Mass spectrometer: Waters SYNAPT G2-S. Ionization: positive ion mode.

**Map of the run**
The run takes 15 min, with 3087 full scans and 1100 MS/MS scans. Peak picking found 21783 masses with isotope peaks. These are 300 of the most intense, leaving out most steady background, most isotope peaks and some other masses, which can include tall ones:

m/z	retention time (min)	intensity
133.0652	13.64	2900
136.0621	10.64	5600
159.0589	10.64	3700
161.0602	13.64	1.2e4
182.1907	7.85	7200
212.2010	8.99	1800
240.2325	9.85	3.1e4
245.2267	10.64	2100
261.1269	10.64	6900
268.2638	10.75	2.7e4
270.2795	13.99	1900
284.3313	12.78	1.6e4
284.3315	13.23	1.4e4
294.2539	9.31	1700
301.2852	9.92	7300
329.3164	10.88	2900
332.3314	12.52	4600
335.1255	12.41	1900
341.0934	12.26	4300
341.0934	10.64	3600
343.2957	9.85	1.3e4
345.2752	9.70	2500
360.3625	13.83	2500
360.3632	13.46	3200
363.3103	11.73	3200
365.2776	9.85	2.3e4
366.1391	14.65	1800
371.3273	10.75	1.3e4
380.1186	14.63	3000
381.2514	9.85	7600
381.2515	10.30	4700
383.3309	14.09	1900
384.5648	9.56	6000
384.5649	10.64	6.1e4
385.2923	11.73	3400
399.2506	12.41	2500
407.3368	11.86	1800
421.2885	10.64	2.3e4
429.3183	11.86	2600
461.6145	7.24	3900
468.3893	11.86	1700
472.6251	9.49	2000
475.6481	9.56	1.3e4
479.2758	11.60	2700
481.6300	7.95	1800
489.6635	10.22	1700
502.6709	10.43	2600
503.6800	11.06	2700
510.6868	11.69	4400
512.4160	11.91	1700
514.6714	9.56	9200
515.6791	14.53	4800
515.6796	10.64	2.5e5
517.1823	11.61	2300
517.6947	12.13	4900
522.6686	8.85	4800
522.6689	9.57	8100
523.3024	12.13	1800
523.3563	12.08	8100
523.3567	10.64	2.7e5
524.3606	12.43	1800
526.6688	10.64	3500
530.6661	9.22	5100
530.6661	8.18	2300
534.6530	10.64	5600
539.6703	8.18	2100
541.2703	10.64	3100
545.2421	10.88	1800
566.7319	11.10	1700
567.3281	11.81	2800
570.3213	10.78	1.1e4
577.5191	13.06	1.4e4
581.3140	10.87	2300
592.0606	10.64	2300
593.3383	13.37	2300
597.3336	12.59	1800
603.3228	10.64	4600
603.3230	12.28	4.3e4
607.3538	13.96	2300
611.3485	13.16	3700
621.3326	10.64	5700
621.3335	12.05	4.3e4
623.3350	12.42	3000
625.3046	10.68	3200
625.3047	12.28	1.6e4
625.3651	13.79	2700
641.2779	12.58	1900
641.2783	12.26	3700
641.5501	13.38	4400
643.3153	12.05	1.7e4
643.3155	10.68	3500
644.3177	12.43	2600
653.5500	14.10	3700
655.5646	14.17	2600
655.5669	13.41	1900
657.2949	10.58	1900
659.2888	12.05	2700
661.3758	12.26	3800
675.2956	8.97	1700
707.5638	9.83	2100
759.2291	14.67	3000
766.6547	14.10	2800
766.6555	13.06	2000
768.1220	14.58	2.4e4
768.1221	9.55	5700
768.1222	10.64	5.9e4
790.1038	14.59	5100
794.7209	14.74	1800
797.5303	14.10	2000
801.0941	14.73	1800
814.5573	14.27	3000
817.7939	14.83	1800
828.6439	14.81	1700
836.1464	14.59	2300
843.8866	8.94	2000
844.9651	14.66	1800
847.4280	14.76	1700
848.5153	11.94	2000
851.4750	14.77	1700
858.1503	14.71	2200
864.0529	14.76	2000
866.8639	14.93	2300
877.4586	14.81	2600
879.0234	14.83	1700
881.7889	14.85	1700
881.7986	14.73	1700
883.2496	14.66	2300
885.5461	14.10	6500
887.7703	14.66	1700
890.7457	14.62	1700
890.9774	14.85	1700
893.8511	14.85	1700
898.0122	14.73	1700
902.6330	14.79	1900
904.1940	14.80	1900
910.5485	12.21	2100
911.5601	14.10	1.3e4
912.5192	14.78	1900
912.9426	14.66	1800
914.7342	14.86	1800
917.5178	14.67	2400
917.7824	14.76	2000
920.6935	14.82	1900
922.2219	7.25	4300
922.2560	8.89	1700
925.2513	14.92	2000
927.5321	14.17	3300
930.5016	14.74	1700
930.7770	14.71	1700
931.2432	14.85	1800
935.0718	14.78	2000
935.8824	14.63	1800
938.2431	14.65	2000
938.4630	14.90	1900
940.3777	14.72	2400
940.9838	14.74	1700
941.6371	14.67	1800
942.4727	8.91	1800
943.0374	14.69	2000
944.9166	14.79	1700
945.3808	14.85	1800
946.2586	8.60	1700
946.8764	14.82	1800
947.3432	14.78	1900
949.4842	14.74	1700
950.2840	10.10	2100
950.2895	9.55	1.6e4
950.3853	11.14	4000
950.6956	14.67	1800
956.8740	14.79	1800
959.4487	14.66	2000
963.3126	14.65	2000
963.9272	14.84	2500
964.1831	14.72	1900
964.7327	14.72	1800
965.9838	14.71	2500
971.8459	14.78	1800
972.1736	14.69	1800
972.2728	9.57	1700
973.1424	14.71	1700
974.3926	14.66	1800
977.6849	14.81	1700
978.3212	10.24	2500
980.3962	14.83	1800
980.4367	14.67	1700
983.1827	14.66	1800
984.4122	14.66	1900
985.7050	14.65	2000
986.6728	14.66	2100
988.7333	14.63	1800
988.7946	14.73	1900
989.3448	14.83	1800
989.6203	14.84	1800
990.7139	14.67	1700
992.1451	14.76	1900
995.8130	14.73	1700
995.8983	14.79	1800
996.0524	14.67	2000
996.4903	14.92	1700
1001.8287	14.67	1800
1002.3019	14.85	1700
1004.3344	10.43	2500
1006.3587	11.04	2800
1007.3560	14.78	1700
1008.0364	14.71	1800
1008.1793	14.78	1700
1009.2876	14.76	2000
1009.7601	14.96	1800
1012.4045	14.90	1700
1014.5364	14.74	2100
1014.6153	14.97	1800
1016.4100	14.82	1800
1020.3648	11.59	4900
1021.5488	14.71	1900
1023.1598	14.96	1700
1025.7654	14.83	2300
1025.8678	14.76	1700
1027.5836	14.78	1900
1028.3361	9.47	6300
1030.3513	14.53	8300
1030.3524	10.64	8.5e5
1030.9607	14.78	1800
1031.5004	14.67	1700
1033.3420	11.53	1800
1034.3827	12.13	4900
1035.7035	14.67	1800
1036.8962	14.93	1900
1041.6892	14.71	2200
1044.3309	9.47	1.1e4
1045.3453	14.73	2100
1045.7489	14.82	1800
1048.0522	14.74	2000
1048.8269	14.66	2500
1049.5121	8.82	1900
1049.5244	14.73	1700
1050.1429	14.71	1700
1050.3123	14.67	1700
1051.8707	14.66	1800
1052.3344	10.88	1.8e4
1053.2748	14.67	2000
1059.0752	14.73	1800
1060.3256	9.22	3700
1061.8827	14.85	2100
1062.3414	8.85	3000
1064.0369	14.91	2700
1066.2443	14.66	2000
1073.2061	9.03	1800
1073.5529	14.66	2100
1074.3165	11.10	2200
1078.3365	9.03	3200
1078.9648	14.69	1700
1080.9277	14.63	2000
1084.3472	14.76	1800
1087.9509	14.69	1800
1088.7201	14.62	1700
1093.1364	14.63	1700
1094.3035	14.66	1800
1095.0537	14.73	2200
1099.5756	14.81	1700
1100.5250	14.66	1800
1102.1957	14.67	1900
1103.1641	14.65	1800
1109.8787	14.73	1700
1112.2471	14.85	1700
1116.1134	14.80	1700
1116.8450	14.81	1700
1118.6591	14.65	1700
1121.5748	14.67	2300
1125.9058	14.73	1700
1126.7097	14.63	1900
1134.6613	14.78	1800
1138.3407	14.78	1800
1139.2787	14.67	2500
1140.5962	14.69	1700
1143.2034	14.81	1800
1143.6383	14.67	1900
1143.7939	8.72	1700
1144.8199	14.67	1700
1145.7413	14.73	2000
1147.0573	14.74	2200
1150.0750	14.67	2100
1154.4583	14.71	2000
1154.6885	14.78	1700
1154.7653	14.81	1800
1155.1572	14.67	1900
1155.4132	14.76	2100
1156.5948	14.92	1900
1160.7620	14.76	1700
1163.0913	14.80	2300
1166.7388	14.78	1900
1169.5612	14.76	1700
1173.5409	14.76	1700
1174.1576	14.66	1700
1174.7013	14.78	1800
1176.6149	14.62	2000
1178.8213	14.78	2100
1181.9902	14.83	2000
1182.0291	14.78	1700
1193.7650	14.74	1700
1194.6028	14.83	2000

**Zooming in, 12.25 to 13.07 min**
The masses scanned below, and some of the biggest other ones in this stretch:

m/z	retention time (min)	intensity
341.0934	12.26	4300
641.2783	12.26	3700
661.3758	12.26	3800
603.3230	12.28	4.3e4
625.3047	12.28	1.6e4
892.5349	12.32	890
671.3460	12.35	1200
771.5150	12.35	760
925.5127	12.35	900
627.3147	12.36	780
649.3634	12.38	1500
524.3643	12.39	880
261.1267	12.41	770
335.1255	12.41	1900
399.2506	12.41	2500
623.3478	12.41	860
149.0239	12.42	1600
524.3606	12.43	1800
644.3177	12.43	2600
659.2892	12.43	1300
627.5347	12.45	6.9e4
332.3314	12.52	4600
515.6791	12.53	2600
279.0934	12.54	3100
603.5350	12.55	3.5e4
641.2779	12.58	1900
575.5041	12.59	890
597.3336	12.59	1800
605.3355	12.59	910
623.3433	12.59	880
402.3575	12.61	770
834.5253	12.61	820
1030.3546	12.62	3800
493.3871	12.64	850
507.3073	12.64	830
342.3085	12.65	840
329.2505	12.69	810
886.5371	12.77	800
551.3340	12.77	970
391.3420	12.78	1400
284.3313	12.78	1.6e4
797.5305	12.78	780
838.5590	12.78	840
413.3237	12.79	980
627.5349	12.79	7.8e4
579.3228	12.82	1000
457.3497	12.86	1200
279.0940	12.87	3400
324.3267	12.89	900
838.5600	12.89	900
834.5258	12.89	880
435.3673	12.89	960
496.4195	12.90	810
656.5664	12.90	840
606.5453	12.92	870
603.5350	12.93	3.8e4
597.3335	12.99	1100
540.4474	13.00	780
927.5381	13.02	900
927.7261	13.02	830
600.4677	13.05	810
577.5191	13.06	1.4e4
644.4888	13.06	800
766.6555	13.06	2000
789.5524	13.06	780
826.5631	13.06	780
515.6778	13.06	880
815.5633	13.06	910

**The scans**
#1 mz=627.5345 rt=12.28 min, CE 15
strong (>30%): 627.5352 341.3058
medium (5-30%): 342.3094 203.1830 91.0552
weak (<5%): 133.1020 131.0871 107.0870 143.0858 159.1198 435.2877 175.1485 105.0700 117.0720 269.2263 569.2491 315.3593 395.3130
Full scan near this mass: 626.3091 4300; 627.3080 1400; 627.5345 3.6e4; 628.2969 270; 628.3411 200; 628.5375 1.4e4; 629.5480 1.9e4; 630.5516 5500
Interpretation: Ion formula probably C41H71O4+.
Peak assignments: m/z 627.5352 C41H71O4+ precursor | m/z 341.3058 C21H41O3+ | m/z 269.2263 C20H29+ | m/z 175.1485 C13H19+ | m/z 143.0858 C11H11+ | m/z 133.1020 C10H13+ | m/z 105.0700 C8H9+ | m/z 91.0552 C7H7+

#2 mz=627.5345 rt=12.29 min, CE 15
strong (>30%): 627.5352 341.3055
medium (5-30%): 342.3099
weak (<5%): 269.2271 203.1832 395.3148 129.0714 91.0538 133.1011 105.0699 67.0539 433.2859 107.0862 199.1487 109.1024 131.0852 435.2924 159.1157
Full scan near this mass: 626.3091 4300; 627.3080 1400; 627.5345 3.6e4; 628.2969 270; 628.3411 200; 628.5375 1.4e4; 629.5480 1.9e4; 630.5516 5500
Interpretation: Ion formula probably C41H71O4+.
Peak assignments: m/z 627.5352 C41H71O4+ precursor | m/z 395.3148 C24H43O4+ | m/z 341.3055 C21H41O3+ | m/z 269.2271 C20H29+ | m/z 199.1487 C15H19+ | m/z 159.1157 C12H15+ | m/z 133.1011 C10H13+ | m/z 131.0852 C10H11+ | m/z 109.1024 C8H13+ | m/z 107.0862 C8H11+ | m/z 105.0699 C8H9+ | m/z 91.0538 C7H7+ | m/z 67.0539 C5H7+

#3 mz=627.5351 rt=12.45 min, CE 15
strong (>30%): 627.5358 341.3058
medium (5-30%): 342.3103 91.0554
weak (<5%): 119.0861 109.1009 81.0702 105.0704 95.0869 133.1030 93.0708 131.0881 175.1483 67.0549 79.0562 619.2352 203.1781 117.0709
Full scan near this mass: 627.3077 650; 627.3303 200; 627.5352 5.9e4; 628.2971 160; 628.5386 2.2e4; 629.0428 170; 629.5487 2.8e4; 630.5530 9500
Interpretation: Ion formula probably C41H71O4+.
Peak assignments: m/z 627.5358 C41H71O4+ precursor | m/z 341.3058 C21H41O3+ | m/z 175.1483 C13H19+ | m/z 119.0861 C9H11+ | m/z 109.1009 C8H13+ | m/z 105.0704 C8H9+ | m/z 95.0869 C7H11+ | m/z 93.0708 C7H9+ | m/z 91.0554 C7H7+ | m/z 81.0702 C6H9+ | m/z 67.0549 C5H7+

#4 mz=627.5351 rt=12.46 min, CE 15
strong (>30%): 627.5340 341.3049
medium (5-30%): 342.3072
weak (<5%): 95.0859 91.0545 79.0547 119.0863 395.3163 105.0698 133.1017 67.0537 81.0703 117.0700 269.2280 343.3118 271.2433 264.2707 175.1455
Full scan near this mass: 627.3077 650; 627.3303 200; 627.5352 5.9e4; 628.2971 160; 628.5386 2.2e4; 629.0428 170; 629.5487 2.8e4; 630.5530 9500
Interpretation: Ion formula probably C41H71O4+.
Peak assignments: m/z 627.5340 C41H71O4+ precursor | m/z 395.3163 C24H43O4+ | m/z 341.3049 C21H41O3+ | m/z 271.2433 C20H31+ | m/z 269.2280 C20H29+ | m/z 133.1017 C10H13+ | m/z 119.0863 C9H11+ | m/z 117.0700 C9H9+ | m/z 105.0698 C8H9+ | m/z 95.0859 C7H11+ | m/z 91.0545 C7H7+ | m/z 81.0703 C6H9+ | m/z 79.0547 C6H7+ | m/z 67.0537 C5H7+

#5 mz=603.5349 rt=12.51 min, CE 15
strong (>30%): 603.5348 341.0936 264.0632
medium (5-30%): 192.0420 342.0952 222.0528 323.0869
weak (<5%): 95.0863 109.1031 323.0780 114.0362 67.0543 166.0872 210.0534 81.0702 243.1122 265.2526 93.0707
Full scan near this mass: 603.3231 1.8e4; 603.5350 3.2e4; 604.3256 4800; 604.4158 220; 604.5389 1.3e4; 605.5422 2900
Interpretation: No annotation.

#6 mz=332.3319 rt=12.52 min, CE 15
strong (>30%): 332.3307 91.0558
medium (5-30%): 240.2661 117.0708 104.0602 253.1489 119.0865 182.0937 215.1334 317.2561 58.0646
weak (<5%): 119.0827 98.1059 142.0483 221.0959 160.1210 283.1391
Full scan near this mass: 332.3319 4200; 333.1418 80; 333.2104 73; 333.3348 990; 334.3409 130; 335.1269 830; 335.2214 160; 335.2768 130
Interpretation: Benzyl-dimethyl-tetradecylammonium, CCCCCCCCCCCCCC[N+](C)(C)Cc1ccccc1 or a close isomer (C23H42N, [M]+). (p = 0.95). Class: Benzene and substituted derivatives.
Structure candidates for C23H42N [M]+, most likely first: Benzyl-dimethyl-tetradecylammonium, CCCCCCCCCCCCCC[N+](C)(C)Cc1ccccc1 (0.44) | none of these (0.56)
Peak assignments: m/z 332.3307 C23H42N+ precursor | m/z 240.2661 C16H34N+ loss of C7H8 | m/z 119.0865 C9H11+ | m/z 117.0708 C9H9+ | m/z 91.0558 C7H7+ | m/z 58.0646 C3H8N+

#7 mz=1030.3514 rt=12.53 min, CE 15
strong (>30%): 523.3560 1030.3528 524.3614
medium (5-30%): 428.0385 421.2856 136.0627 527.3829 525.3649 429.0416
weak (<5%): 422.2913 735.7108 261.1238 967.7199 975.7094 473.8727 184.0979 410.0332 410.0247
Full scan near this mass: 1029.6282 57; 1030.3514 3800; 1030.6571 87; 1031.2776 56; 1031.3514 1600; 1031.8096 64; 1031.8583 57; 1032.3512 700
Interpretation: Ion formula C39H67N7O17P3S+; adduct and structure open. Some main peaks are unassigned, so the spectrum may be mixed.

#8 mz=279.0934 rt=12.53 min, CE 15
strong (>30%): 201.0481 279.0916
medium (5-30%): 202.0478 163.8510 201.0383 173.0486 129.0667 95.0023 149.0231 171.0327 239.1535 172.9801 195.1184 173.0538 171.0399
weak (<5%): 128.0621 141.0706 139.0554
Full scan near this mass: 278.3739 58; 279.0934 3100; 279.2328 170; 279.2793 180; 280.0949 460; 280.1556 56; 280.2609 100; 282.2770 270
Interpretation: Ion formula C18H16OP+; adduct and structure open. This scan alone may not settle the call.

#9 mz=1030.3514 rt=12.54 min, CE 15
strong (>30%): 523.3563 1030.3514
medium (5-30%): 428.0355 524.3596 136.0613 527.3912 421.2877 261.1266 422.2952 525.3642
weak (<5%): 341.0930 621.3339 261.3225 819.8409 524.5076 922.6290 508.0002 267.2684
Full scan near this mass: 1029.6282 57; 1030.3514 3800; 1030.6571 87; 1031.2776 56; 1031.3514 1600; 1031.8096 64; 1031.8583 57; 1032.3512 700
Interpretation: [M+H]+ of C39H66N7O17P3S. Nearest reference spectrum Linoleoyl-CoA, C1(O)C(OP(=O)(O)O)C(COP(=O)(O)OP(=O)(O)OCC(C)(C)C(O)C(O)=NCCC(O)=NCCSC(=O)CCCCCCCC=CCC=CCCCCC)OC1n1cnc2c(N)ncnc21; the fit is partial, so an isomer is as likely. The spectrum does not place double bonds or branches. Compound class: Lipids and lipid-like molecules > Fatty Acyls.

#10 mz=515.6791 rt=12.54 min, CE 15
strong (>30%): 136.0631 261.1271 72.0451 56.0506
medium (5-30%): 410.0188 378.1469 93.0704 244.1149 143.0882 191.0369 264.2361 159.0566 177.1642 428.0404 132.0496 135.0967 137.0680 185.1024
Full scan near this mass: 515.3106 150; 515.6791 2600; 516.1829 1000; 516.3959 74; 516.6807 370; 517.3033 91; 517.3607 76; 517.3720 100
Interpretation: Not annotated.

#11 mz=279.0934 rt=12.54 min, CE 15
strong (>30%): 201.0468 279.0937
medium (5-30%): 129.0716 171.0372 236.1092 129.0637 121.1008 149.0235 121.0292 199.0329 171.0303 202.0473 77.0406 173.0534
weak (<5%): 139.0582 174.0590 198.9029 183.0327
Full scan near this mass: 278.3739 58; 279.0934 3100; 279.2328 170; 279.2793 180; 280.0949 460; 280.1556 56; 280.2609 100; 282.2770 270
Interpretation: Tentatively Triphenylphosphine oxide, O=P(c1ccccc1)(c1ccccc1)c1ccccc1 (C18H15OP, [M+H]+). (p = 0.62). Class: Benzene and substituted derivatives.
Structure candidates for C18H15OP [M+H]+, most likely first: Triphenylphosphine oxide, O=P(c1ccccc1)(c1ccccc1)c1ccccc1 (0.62) | none of these (0.38)
Peak assignments: m/z 279.0937 C18H16OP+ precursor | m/z 201.0468 C12H10OP+ loss of C6H6

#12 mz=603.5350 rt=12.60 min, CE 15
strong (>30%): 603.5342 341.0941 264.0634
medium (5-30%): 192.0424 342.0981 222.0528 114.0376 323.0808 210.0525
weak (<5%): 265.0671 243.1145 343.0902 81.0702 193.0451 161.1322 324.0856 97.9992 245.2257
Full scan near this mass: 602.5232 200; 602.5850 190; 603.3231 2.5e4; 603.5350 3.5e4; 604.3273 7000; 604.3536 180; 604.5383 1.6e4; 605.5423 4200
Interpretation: Ion formula probably C39H71O4+. This scan alone may not settle the call.

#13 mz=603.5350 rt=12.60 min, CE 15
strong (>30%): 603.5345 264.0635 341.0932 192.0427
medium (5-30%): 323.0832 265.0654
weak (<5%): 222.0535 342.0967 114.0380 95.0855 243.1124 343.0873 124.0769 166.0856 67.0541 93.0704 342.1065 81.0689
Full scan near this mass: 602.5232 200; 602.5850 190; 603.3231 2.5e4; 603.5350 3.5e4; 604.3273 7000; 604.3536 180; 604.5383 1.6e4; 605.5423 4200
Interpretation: Ion formula probably C39H71O4+. This scan alone may not settle the call.

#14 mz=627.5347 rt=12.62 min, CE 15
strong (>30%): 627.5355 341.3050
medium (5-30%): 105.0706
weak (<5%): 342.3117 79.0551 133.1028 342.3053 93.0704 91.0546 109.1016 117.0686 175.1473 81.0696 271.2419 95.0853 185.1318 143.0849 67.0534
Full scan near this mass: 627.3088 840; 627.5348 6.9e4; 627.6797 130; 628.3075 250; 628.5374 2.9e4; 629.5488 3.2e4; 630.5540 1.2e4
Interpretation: Ion formula probably C41H71O4+.
Peak assignments: m/z 627.5355 C41H71O4+ precursor | m/z 341.3050 C21H41O3+ | m/z 271.2419 C20H31+ | m/z 175.1473 C13H19+ | m/z 117.0686 C9H9+ | m/z 109.1016 C8H13+ | m/z 105.0706 C8H9+ | m/z 95.0853 C7H11+ | m/z 93.0704 C7H9+ | m/z 91.0546 C7H7+ | m/z 81.0696 C6H9+ | m/z 79.0551 C6H7+

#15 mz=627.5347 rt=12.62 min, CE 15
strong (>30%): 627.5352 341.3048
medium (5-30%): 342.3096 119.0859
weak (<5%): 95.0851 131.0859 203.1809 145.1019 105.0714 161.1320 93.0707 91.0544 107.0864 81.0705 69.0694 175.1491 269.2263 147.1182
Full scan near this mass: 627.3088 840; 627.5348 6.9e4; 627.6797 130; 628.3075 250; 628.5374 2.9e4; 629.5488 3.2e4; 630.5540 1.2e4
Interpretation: Ion formula probably C41H71O4+.
Peak assignments: m/z 627.5352 C41H71O4+ precursor | m/z 341.3048 C21H41O3+ | m/z 269.2263 C20H29+ | m/z 203.1809 C15H23+ | m/z 175.1491 C13H19+ | m/z 161.1320 C12H17+ | m/z 145.1019 C11H13+ | m/z 131.0859 C10H11+ | m/z 119.0859 C9H11+ | m/z 107.0864 C8H11+ | m/z 95.0851 C7H11+ | m/z 93.0707 C7H9+ | m/z 91.0544 C7H7+ | m/z 81.0705 C6H9+ | m/z 69.0694 C5H9+

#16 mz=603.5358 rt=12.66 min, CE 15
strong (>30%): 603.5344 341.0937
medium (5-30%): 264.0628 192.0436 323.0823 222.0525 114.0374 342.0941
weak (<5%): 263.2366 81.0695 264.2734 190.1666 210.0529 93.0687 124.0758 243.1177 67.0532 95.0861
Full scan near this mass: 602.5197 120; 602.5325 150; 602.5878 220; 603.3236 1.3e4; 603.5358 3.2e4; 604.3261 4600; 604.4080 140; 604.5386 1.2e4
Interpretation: Ion formula probably C39H71O4+. This scan alone may not settle the call.

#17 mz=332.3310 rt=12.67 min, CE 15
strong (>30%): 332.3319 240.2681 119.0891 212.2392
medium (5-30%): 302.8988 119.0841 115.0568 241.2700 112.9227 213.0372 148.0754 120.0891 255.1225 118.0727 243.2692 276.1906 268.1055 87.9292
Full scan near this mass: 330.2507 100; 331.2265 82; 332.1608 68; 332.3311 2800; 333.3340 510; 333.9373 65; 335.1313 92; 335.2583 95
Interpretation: Tentatively Benzyl-dimethyl-tetradecylammonium, CCCCCCCCCCCCCC[N+](C)(C)Cc1ccccc1 or a related isomer (C23H42N, [M]+).

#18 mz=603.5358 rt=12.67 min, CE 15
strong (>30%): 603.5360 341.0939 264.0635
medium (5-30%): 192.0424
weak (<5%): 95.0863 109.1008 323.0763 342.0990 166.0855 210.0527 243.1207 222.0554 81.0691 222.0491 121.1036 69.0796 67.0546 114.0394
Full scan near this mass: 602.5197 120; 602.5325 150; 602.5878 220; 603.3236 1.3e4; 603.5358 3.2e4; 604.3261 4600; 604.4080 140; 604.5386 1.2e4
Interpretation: Ion formula probably C39H71O4+. This scan alone may not settle the call.

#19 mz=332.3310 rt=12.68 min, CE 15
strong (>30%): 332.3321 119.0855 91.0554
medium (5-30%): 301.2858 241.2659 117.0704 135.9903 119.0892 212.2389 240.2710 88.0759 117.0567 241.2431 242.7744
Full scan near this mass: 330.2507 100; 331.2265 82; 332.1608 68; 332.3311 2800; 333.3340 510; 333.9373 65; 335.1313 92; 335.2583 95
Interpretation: Tentatively Benzyl-dimethyl-tetradecylammonium, CCCCCCCCCCCCCC[N+](C)(C)Cc1ccccc1 or a related isomer (C23H42N, [M]+). (p = 0.59).
Structure candidates, most likely first: Benzyl-dimethyl-tetradecylammonium, CCCCCCCCCCCCCC[N+](C)(C)Cc1ccccc1 as [M]+ (0.07) | N-benzylhexadecan-1-amine, CCCCCCCCCCCCCCCCNCc1ccccc1 as [M+H]+ (0.04) | Piptamine(antibiotic), CCCCCCCCCCCCCCCN(C)Cc1ccccc1 as [M+H]+ (0.03) | none of these (0.86)
Peak assignments: m/z 332.3321 C23H42N+ precursor | m/z 301.2858 C22H37+ loss of CH5N | m/z 212.2389 C14H30N+ | m/z 119.0855 C9H11+ | m/z 117.0704 C9H9+ | m/z 91.0554 C7H7+

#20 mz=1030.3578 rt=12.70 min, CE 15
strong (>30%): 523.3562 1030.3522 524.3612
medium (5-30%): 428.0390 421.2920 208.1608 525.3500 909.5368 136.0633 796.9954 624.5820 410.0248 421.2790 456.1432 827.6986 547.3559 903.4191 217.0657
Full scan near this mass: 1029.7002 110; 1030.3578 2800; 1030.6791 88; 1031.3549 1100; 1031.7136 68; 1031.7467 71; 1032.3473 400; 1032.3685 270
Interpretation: Ion formula probably C39H67N7O17P3S+. Some main peaks are unassigned, so the spectrum may be mixed.

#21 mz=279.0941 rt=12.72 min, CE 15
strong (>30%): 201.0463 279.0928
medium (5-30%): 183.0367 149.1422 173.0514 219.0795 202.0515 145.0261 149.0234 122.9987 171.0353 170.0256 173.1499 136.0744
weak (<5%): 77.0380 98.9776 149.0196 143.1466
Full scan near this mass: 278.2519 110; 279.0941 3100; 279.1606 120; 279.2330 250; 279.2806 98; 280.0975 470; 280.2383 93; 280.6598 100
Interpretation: Tentatively Triphenylphosphine oxide, O=P(c1ccccc1)(c1ccccc1)c1ccccc1 (C18H15OP, [M+H]+). (p = 0.67). Class: Benzene and substituted derivatives.
Structure candidates for C18H15OP [M+H]+, most likely first: Triphenylphosphine oxide, O=P(c1ccccc1)(c1ccccc1)c1ccccc1 (0.67) | none of these (0.33)
Peak assignments: m/z 279.0928 C18H16OP+ precursor | m/z 201.0463 C12H10OP+ loss of C6H6 | m/z 122.9987 C6H4OP+

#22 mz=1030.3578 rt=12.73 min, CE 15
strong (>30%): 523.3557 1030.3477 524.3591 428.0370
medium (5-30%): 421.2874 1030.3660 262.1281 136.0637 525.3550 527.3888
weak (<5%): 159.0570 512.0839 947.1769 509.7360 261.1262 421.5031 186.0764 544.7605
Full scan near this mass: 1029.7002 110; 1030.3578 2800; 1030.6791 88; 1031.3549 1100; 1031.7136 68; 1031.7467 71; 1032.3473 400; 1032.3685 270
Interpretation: Ion formula C39H67N7O17P3S+; adduct and structure open. Some main peaks are unassigned, so the spectrum may be mixed.

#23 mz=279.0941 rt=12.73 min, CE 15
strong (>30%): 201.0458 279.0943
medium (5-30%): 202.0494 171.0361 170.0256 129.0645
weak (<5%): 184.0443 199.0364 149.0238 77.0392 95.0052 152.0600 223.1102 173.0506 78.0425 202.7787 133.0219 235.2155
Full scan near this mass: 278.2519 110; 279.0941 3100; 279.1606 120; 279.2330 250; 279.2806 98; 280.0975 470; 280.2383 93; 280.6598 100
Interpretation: Tentatively Triphenylphosphine oxide, O=P(c1ccccc1)(c1ccccc1)c1ccccc1 (C18H15OP, [M+H]+). (p = 0.69). Class: Benzene and substituted derivatives.
Structure candidates for C18H15OP [M+H]+, most likely first: Triphenylphosphine oxide, O=P(c1ccccc1)(c1ccccc1)c1ccccc1 (0.69) | none of these (0.31)
Peak assignments: m/z 279.0943 C18H16OP+ precursor | m/z 201.0458 C12H10OP+ loss of C6H6

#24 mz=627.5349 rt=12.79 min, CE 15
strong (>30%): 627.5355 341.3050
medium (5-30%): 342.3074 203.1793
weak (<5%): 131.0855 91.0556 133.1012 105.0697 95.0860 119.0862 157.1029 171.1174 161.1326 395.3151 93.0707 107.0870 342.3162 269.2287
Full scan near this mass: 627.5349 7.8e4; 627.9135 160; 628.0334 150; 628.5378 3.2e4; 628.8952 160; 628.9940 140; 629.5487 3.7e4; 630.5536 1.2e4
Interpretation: Ion formula probably C41H71O4+.
Peak assignments: m/z 627.5355 C41H71O4+ precursor | m/z 395.3151 C24H43O4+ | m/z 341.3050 C21H41O3+ | m/z 203.1793 C15H23+ | m/z 171.1174 C13H15+ | m/z 161.1326 C12H17+ | m/z 133.1012 C10H13+ | m/z 131.0855 C10H11+ | m/z 119.0862 C9H11+ | m/z 107.0870 C8H11+ | m/z 105.0697 C8H9+ | m/z 95.0860 C7H11+ | m/z 93.0707 C7H9+ | m/z 91.0556 C7H7+

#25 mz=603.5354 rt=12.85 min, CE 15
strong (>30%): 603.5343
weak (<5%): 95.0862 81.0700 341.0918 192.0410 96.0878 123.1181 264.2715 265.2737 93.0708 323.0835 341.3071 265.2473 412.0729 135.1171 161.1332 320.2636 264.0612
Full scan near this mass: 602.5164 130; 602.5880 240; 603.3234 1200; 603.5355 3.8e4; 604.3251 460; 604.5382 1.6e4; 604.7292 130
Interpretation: Ion formula probably C39H71O4+. This scan alone may not settle the call.

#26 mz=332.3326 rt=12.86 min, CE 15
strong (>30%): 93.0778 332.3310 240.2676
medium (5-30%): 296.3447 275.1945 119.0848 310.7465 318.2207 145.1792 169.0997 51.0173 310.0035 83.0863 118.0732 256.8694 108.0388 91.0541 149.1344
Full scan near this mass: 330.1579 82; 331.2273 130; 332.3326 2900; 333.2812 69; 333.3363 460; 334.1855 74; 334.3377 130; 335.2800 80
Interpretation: Ion formula probably C23H42N+. This scan alone may not settle the call. Some main peaks are unassigned, so the spectrum may be mixed.

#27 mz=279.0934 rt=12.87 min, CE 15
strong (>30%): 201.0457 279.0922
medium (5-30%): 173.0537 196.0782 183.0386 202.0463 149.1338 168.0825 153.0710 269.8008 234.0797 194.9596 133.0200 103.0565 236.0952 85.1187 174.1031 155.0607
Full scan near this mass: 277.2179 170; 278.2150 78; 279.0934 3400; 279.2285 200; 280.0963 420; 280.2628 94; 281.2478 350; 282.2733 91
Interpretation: Tentatively Triphenylphosphine oxide, O=P(c1ccccc1)(c1ccccc1)c1ccccc1 (C18H15OP, [M+H]+). (p = 0.62). Class: Benzene and substituted derivatives.
Structure candidates for C18H15OP [M+H]+, most likely first: Triphenylphosphine oxide, O=P(c1ccccc1)(c1ccccc1)c1ccccc1 (0.62) | none of these (0.38)
Peak assignments: m/z 279.0922 C18H16OP+ precursor | m/z 201.0457 C12H10OP+ loss of C6H6

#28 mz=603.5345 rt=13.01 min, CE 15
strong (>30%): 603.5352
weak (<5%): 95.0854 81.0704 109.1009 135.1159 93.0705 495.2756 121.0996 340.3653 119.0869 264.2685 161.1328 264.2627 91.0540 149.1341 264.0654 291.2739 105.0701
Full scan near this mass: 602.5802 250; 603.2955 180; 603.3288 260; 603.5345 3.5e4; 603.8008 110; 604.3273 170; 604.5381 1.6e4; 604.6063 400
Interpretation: Ion formula probably C39H71O4+.
Peak assignments: m/z 603.5352 C39H71O4+ precursor | m/z 161.1328 C12H17+ | m/z 135.1159 C10H15+ | m/z 121.0996 C9H13+ | m/z 119.0869 C9H11+ | m/z 109.1009 C8H13+ | m/z 105.0701 C8H9+ | m/z 95.0854 C7H11+ | m/z 93.0705 C7H9+ | m/z 91.0540 C7H7+ | m/z 81.0704 C6H9+

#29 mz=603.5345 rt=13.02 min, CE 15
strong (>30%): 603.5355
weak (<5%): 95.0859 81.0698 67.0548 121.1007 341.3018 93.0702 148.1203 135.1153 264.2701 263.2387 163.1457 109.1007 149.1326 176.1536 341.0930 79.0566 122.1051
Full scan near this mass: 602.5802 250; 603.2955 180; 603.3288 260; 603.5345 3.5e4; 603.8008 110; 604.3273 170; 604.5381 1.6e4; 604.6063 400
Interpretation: Ion formula probably C39H71O4+.
Peak assignments: m/z 603.5355 C39H71O4+ precursor | m/z 341.3018 C21H41O3+ | m/z 263.2387 C18H31O+ | m/z 163.1457 C12H19+ | m/z 149.1326 C11H17+ | m/z 135.1153 C10H15+ | m/z 121.1007 C9H13+ | m/z 109.1007 C8H13+ | m/z 95.0859 C7H11+ | m/z 93.0702 C7H9+ | m/z 81.0698 C6H9+ | m/z 67.0548 C5H7+

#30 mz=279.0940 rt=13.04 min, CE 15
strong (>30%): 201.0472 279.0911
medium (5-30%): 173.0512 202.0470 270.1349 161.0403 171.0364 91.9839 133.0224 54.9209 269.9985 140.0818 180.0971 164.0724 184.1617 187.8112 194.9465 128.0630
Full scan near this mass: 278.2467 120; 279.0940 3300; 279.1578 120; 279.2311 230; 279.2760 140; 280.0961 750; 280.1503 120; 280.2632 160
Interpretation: Tentatively Triphenylphosphine oxide, O=P(c1ccccc1)(c1ccccc1)c1ccccc1 (C18H15OP, [M+H]+). (p = 0.62). Class: Benzene and substituted derivatives.
Structure candidates for C18H15OP [M+H]+, most likely first: Triphenylphosphine oxide, O=P(c1ccccc1)(c1ccccc1)c1ccccc1 (0.62) | none of these (0.38)
Peak assignments: m/z 279.0911 C18H16OP+ precursor | m/z 201.0472 C12H10OP+ loss of C6H6

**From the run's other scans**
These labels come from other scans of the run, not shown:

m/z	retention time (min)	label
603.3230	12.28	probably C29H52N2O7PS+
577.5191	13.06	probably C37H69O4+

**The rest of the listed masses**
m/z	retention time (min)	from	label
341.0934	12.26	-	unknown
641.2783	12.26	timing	probably [M+K]+ of the molecule that gives 603.3230 (C29H51N2O7PS)
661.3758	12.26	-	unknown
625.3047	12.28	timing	probably [M+Na]+ of the molecule that gives 603.3230 (C29H51N2O7PS)
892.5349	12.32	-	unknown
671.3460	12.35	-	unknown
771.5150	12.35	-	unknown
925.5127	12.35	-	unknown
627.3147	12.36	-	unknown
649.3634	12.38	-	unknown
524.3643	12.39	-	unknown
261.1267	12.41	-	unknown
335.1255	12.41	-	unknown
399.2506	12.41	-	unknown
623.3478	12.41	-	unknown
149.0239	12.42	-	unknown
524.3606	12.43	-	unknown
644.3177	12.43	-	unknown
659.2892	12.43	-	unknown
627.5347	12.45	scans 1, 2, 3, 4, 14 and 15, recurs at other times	tentatively C41H71O4+ (perhaps background, or a peak's tail)
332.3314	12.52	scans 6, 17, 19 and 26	Benzyl-dimethyl-tetradecylammonium or an isomer, C23H42N [M]+, usually a lab contaminant
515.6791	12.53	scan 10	unknown
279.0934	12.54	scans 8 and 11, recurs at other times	tentatively Triphenylphosphine oxide, C18H15OP [M+H]+, usually a lab contaminant (perhaps background, or a peak's tail)
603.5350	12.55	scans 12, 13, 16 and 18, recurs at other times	tentatively C39H71O4+ (perhaps background, or a peak's tail)
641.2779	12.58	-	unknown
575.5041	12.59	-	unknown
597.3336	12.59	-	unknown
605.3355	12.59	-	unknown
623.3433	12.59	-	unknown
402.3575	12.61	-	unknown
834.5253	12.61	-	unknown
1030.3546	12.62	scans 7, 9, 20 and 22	tentatively Linoleoyl-CoA or an isomer, C39H66N7O17P3S [M+H]+
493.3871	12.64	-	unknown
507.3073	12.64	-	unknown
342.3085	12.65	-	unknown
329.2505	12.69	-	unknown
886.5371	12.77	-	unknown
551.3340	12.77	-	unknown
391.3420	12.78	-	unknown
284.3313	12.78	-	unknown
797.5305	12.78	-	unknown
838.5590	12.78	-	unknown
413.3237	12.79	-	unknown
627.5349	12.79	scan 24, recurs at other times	tentatively C41H71O4+ (perhaps background, or a peak's tail)
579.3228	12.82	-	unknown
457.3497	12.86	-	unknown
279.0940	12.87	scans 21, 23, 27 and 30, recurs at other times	tentatively Triphenylphosphine oxide, C18H15OP [M+H]+, usually a lab contaminant (perhaps background, or a peak's tail)
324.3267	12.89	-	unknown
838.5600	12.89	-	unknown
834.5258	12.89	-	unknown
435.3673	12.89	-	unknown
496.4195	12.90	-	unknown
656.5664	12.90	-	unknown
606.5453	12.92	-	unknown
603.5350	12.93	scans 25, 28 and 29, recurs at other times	tentatively C39H71O4+ (perhaps background, or a peak's tail)
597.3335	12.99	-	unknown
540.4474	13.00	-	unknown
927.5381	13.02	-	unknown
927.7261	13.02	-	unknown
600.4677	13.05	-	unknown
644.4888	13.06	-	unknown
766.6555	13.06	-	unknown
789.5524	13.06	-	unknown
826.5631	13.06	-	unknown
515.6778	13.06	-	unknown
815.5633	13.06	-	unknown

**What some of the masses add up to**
- At 12.28 min, 3 masses probably come from one molecule, C29H51N2O7PS: 603.3230 [M+H]+, 625.3047 [M+Na]+ and 641.2783 [M+K]+.